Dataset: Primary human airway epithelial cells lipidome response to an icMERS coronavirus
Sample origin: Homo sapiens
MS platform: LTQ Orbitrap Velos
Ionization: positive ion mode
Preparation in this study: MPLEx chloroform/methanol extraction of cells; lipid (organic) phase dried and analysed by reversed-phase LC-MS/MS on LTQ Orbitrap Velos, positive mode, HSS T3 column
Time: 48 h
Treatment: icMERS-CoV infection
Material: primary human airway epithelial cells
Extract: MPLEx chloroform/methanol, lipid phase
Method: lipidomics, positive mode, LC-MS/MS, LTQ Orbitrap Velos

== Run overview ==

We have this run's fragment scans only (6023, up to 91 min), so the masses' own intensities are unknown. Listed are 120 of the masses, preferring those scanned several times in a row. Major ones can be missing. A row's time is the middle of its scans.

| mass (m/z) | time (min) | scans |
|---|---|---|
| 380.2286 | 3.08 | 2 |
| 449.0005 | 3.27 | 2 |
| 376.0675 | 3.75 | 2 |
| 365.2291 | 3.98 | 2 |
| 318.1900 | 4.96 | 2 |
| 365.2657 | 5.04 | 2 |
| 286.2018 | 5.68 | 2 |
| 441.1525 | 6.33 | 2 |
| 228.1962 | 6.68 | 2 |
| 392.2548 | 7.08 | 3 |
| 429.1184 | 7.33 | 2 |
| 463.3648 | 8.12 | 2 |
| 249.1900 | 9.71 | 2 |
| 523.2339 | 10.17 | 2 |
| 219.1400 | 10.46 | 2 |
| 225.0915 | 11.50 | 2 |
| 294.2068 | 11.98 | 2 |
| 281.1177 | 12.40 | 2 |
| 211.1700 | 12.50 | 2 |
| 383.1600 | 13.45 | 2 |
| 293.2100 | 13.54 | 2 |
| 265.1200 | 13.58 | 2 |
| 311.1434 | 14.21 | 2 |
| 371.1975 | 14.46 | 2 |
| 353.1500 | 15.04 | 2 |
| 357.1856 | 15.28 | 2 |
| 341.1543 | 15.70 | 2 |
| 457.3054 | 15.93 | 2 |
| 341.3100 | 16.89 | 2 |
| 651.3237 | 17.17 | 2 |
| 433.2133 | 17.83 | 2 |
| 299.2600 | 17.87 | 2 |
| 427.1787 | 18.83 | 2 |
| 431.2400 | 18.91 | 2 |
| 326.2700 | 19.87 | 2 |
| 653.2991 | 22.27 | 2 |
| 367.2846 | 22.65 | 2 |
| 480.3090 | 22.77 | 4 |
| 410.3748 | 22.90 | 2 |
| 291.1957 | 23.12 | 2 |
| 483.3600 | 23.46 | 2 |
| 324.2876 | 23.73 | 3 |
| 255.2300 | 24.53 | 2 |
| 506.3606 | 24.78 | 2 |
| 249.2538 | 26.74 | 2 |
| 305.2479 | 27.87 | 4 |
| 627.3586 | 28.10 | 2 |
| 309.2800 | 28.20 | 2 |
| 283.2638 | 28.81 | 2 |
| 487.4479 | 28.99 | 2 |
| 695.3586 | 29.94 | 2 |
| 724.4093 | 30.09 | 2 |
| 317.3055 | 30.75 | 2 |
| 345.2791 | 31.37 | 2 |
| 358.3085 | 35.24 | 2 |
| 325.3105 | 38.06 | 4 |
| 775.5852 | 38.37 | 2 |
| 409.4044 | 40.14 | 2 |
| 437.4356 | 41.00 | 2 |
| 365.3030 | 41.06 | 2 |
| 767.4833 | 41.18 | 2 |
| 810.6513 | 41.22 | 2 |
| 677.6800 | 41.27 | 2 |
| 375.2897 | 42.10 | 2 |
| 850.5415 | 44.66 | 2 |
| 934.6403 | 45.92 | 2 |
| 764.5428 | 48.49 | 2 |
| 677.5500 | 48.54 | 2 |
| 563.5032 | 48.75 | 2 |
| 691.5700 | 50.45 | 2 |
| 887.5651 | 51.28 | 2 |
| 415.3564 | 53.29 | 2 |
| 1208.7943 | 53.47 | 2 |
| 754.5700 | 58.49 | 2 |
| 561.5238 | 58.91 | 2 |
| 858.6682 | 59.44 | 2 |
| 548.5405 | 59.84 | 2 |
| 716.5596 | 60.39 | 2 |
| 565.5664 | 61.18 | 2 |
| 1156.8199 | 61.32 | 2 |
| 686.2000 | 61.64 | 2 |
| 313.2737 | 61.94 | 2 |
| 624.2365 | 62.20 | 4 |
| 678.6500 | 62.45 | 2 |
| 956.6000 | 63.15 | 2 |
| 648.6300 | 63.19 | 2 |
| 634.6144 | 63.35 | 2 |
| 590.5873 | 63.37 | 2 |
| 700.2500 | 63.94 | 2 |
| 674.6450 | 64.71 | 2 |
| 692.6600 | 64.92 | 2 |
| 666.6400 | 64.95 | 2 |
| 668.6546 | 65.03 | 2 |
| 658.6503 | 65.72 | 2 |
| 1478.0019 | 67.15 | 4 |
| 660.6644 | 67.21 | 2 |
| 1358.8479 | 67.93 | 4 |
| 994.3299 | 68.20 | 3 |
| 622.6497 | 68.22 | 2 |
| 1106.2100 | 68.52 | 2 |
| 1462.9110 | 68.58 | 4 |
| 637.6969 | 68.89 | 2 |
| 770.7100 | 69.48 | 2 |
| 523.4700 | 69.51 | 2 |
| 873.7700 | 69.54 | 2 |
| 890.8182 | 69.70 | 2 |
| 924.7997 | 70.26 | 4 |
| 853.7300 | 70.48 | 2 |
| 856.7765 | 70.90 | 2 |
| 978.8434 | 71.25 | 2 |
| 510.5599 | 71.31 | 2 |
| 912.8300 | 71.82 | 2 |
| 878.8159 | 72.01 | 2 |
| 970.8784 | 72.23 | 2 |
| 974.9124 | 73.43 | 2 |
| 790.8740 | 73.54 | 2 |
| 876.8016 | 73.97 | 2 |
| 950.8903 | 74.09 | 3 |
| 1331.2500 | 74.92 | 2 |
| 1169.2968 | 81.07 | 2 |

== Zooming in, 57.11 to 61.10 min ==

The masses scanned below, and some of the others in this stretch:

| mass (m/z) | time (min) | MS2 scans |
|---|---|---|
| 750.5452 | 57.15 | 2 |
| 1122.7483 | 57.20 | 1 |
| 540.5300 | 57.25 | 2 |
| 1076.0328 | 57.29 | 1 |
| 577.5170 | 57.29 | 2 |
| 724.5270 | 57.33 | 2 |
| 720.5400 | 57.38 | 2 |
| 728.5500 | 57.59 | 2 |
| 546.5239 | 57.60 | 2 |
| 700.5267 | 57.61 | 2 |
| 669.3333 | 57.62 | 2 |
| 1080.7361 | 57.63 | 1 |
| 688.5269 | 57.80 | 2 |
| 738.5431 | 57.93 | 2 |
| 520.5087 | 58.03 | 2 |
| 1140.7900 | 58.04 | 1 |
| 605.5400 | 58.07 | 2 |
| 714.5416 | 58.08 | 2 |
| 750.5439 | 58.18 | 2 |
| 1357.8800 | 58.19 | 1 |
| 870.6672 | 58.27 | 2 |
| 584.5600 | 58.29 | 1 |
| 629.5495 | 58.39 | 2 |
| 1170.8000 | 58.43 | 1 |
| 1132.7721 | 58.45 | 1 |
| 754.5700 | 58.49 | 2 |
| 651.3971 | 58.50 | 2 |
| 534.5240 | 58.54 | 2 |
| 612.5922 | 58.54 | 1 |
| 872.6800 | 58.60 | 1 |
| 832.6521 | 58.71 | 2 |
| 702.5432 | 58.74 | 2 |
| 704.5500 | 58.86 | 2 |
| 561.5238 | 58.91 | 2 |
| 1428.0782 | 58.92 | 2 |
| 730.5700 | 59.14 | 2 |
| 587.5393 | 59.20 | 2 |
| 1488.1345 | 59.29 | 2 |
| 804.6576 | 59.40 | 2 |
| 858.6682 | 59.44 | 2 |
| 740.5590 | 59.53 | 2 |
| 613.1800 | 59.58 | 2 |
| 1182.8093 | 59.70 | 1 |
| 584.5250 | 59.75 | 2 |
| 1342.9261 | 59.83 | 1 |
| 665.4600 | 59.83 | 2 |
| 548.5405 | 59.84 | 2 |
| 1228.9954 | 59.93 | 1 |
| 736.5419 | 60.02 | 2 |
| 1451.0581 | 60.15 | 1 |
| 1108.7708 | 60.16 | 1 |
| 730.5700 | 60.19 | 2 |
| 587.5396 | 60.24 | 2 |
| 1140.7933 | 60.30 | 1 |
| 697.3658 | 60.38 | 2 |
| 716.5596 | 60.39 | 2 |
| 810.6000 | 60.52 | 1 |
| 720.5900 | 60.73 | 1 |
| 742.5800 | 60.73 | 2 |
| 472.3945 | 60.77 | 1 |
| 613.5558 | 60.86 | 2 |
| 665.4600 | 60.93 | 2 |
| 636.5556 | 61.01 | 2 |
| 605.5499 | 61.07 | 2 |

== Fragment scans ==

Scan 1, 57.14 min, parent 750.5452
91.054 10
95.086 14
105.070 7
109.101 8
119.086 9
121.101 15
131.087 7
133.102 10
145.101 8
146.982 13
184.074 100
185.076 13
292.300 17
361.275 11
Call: Tentative composition C43H77NO7P+.
Assigned peaks:
m/z 361.275 C23H37O3+
m/z 292.300 C20H38N+
m/z 184.074 C5H15NO4P+
m/z 145.101 C11H13+
m/z 133.102 C10H13+
m/z 131.087 C10H11+
m/z 121.101 C9H13+
m/z 119.086 C9H11+
m/z 109.101 C8H13+
m/z 105.070 C8H9+
m/z 95.086 C7H11+
m/z 91.054 C7H7+

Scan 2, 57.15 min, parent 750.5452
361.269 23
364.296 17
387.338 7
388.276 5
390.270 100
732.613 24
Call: Tentative composition C43H77NO7P+. Likely class: Glycerophospholipids. A better scan would help confirm this.
Assigned peaks:
m/z 364.296 C19H43NO3P+

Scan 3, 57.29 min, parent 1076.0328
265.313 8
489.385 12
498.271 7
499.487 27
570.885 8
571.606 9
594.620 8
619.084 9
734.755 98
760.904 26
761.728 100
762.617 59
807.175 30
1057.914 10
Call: A weak lead: Cer 34:1;O2, C34H67NO3, [2M+H]+. This ion alone may not settle the call.
Assigned peaks:
m/z 594.620 C39H80NO2+

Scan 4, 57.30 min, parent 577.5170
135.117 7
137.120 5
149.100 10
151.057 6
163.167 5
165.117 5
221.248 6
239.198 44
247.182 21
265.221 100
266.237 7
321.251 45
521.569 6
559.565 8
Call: Tentative composition C37H69O4+. A better scan would help confirm this.

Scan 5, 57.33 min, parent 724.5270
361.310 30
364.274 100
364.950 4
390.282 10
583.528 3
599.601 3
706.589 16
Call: Composition C41H75NO7P+; not identified further. Likely class: Glycerophospholipids. A better scan would help confirm this.
Assigned peaks:
m/z 390.282 C27H36NO+
m/z 361.310 C24H41O2+

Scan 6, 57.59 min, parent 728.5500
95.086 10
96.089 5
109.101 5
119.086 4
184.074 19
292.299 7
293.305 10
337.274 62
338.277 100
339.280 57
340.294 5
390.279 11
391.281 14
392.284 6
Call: By mass alone: 109.101 C8H13+, 95.086 C7H11+.

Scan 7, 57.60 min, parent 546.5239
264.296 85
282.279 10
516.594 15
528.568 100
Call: Composition C36H68NO2+; not identified further. A better scan would help confirm this. Much of the strong signal is not assigned to this ion.

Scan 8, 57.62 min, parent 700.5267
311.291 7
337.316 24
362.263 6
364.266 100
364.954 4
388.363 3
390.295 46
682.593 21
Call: Composition C39H75NO7P+; not identified further. Likely class: Glycerophospholipids. A better scan would help confirm this.
Assigned peaks:
m/z 364.266 C25H34NO+

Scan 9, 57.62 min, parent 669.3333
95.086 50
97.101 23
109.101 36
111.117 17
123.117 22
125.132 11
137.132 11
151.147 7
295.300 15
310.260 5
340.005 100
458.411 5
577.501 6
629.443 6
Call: By mass alone: 137.132 C10H17+, 125.132 C9H17+, 123.117 C9H15+, 111.117 C8H15+, 109.101 C8H13+, 97.101 C7H13+, 95.086 C7H11+.

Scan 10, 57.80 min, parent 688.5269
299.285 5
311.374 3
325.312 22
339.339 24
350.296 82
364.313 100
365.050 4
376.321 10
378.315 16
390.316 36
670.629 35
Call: Tentative composition C38H75NO7P+. A better scan would help confirm this.
Assigned peaks:
m/z 376.321 C24H42NO2+
m/z 325.312 C21H41O2+

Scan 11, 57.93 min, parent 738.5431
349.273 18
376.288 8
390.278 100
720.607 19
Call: Tentative composition C42H77NO7P+.
Assigned peaks:
m/z 349.273 C22H37O3+

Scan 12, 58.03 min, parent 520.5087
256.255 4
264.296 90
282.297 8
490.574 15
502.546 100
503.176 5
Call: Composition C34H66NO2+; not identified further. A better scan would help confirm this. Much of the strong signal is not assigned to this ion.

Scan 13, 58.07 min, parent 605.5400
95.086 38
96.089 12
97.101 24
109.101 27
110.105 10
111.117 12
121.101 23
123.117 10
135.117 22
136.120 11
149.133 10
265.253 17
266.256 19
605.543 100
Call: By mass alone: 149.133 C11H17+, 135.117 C10H15+, 123.117 C9H15+, 121.101 C9H13+, 111.117 C8H15+, 109.101 C8H13+, 97.101 C7H13+, 95.086 C7H11+.

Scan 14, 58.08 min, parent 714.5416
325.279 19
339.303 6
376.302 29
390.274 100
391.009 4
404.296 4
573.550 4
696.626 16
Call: Composition C40H77NO7P+; not identified further. A better scan would help confirm this.

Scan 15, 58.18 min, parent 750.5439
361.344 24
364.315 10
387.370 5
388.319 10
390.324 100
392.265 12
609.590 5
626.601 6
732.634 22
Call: Tentative composition C43H77NO7P+.

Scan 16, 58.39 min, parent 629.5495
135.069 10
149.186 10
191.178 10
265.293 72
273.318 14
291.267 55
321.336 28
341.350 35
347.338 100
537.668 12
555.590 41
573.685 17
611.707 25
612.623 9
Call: Tentative composition C41H73O4+.

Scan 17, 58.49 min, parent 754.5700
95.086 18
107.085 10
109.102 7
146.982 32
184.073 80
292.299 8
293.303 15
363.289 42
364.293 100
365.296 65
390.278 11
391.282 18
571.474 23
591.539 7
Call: By mass alone: 109.102 C8H13+, 107.085 C8H11+, 95.086 C7H11+.

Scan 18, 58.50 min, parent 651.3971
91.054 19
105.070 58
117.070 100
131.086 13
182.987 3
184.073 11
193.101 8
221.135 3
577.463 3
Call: By mass alone: 131.086 C10H11+, 117.070 C9H9+, 105.070 C8H9+, 91.054 C7H7+. Often a marker: 91.054 (benzyl or tropylium); isomers are possible.

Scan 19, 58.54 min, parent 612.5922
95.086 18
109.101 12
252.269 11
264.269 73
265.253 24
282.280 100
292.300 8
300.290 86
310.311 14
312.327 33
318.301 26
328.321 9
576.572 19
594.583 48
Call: Ion C38H78NO4+, likely [M+H]+ of C38H77NO4; structure open. Likely class: Sphingolipids.
Assigned peaks:
m/z 594.583 C38H76NO3+ (loss of H2O)
m/z 576.572 C38H74NO2+ (loss of 2 H2O)
m/z 328.321 C20H42NO2+
m/z 318.301 C18H40NO3+
m/z 312.327 C20H42NO+
m/z 310.311 C20H40NO+
m/z 300.290 C18H38NO2+
m/z 292.300 C20H38N+
m/z 282.280 C18H36NO+
m/z 265.253 C18H33O+
m/z 264.269 C18H34N+
m/z 252.269 C17H34N+
m/z 109.101 C8H13+
m/z 95.086 C7H11+

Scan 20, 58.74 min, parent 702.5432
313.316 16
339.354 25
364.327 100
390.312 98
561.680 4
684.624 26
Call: Composition C39H77NO7P+; not identified further. Likely class: Glycerophospholipids. A better scan would help confirm this.
Assigned peaks:
m/z 390.312 C21H45NO3P+

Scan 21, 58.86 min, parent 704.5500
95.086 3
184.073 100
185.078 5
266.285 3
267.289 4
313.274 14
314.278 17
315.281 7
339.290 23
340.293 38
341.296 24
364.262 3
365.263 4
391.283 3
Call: Tentative composition C39H77NO7P+. The selected precursor is its M+2 isotope peak.

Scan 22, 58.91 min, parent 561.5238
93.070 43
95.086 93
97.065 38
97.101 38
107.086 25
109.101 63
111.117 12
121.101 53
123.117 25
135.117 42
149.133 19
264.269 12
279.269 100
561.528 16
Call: Ion C37H69O3+, likely [M+H]+ of C37H68O3; structure open.
Assigned peaks:
m/z 561.528 C37H69O3+ precursor
m/z 279.269 C19H35O+
m/z 149.133 C11H17+
m/z 135.117 C10H15+
m/z 123.117 C9H15+
m/z 121.101 C9H13+
m/z 111.117 C8H15+
m/z 109.101 C8H13+
m/z 107.086 C8H11+
m/z 97.101 C7H13+
m/z 97.065 C6H9O+
m/z 95.086 C7H11+
m/z 93.070 C7H9+

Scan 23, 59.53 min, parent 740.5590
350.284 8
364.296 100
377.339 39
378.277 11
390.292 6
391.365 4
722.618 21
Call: Tentative composition C42H79NO7P+. Likely class: Glycerophospholipids.
Assigned peaks:
m/z 378.277 C19H41NO4P+
m/z 364.296 C23H40O3+•

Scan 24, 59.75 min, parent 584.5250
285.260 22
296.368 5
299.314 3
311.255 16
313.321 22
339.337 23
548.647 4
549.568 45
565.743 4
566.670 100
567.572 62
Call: Tentative composition C35H70NO5+. Much of the strong signal is not assigned to this ion.

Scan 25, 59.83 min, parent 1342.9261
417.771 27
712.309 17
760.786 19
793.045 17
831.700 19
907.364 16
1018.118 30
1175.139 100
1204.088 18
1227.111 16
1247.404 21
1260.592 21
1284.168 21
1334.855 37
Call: Tentative composition C84H130NO8P2+. This ion alone may not settle the call. Much of the strong signal is not assigned to this ion.

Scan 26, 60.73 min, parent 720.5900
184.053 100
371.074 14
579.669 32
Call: Likely the lipid PC O-32:0 (C40H82NO7P, [M+H]+).

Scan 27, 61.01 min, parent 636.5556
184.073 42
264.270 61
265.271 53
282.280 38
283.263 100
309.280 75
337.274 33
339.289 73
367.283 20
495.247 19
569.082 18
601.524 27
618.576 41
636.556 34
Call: Formula only (level 4): ion C39H74NO5+; adduct uncertain.
Assigned peaks:
m/z 636.556 C39H74NO5+ precursor
m/z 367.283 C22H39O4+
m/z 339.289 C21H39O3+
m/z 337.274 C21H37O3+
m/z 309.280 C20H37O2+
m/z 283.263 C18H35O2+
m/z 282.280 C18H36NO+
m/z 264.270 C18H34N+

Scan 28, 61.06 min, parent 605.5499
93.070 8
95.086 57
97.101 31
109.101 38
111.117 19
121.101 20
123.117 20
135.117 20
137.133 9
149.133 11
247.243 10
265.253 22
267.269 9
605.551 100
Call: Ion C39H73O4+, likely [M+H-H2O]+ of C39H74O5; structure open.
Assigned peaks:
m/z 605.551 C39H73O4+ precursor
m/z 267.269 C18H35O+
m/z 265.253 C18H33O+
m/z 247.243 C18H31+
m/z 149.133 C11H17+
m/z 137.133 C10H17+
m/z 135.117 C10H15+
m/z 123.117 C9H15+
m/z 121.101 C9H13+
m/z 111.117 C8H15+
m/z 109.101 C8H13+
m/z 97.101 C7H13+
m/z 95.086 C7H11+
m/z 93.070 C7H9+

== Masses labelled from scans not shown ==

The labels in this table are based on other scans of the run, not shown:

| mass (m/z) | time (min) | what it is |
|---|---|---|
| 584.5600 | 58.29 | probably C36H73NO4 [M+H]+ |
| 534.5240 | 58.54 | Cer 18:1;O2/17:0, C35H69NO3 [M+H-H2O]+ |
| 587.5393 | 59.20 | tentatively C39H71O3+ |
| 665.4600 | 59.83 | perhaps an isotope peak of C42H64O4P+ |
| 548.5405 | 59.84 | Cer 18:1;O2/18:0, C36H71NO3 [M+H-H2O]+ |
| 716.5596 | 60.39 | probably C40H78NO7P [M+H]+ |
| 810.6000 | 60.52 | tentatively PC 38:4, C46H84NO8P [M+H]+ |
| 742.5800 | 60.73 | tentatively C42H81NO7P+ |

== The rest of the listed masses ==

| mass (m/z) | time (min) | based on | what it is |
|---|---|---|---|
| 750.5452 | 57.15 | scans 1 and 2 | tentatively C43H77NO7P+ |
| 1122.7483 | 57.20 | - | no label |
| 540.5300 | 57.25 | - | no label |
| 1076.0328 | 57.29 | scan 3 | tentatively Cer 34:1;O2, C34H67NO3 [2M+H]+ |
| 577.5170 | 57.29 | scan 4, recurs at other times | tentatively C37H69O4+ (perhaps background, or a peak's tail) |
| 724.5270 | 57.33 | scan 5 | probably C41H75NO7P+ |
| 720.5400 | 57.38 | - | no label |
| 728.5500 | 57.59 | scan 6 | no label |
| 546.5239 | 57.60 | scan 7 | probably C36H68NO2+ (the spectrum may be mixed) |
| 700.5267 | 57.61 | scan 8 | probably C39H75NO7P+ |
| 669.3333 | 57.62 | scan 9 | no label |
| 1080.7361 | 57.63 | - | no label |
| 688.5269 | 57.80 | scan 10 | tentatively C38H75NO7P+ |
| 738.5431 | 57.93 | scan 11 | tentatively C42H77NO7P+ |
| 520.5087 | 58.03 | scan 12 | probably C34H66NO2+ (the spectrum may be mixed) |
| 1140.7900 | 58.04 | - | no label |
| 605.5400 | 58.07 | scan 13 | no label |
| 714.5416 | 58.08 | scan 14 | probably C40H77NO7P+ |
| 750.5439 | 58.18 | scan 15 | tentatively C43H77NO7P+ |
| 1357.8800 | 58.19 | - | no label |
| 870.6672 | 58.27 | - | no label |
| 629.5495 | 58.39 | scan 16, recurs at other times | tentatively C41H73O4+ (perhaps background, or a peak's tail) |
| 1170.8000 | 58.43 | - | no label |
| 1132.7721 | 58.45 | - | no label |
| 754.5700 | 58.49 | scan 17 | no label |
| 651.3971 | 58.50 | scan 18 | no label |
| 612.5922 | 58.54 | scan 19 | probably C38H77NO4 [M+H]+ |
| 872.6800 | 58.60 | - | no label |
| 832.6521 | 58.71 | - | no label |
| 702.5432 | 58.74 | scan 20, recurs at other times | probably C39H77NO7P+ (perhaps background, or a peak's tail) |
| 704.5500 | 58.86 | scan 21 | perhaps an isotope peak of C39H77NO7P+ |
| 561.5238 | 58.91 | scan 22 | probably C37H68O3 [M+H]+ |
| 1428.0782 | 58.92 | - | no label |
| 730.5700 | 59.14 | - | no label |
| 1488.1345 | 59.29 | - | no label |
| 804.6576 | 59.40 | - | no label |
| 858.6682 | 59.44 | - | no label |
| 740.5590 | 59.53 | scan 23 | tentatively C42H79NO7P+ |
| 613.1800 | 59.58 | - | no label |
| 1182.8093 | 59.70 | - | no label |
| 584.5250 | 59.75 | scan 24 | tentatively C35H70NO5+ (the spectrum may be mixed) |
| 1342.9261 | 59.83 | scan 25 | tentatively C84H130NO8P2+ (the spectrum may be mixed) |
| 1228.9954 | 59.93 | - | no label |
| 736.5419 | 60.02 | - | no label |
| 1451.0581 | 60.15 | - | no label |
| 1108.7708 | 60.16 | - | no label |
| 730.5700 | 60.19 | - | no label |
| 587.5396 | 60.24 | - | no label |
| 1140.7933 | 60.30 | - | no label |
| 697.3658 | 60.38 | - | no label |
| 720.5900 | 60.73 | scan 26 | likely PC O-32:0, C40H82NO7P [M+H]+ |
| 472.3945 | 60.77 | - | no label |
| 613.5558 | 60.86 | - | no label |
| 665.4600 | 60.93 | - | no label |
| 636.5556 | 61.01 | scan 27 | C39H74NO5+ |
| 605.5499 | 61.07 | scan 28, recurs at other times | probably C39H74O5 [M+H-H2O]+ (perhaps background, or a peak's tail) |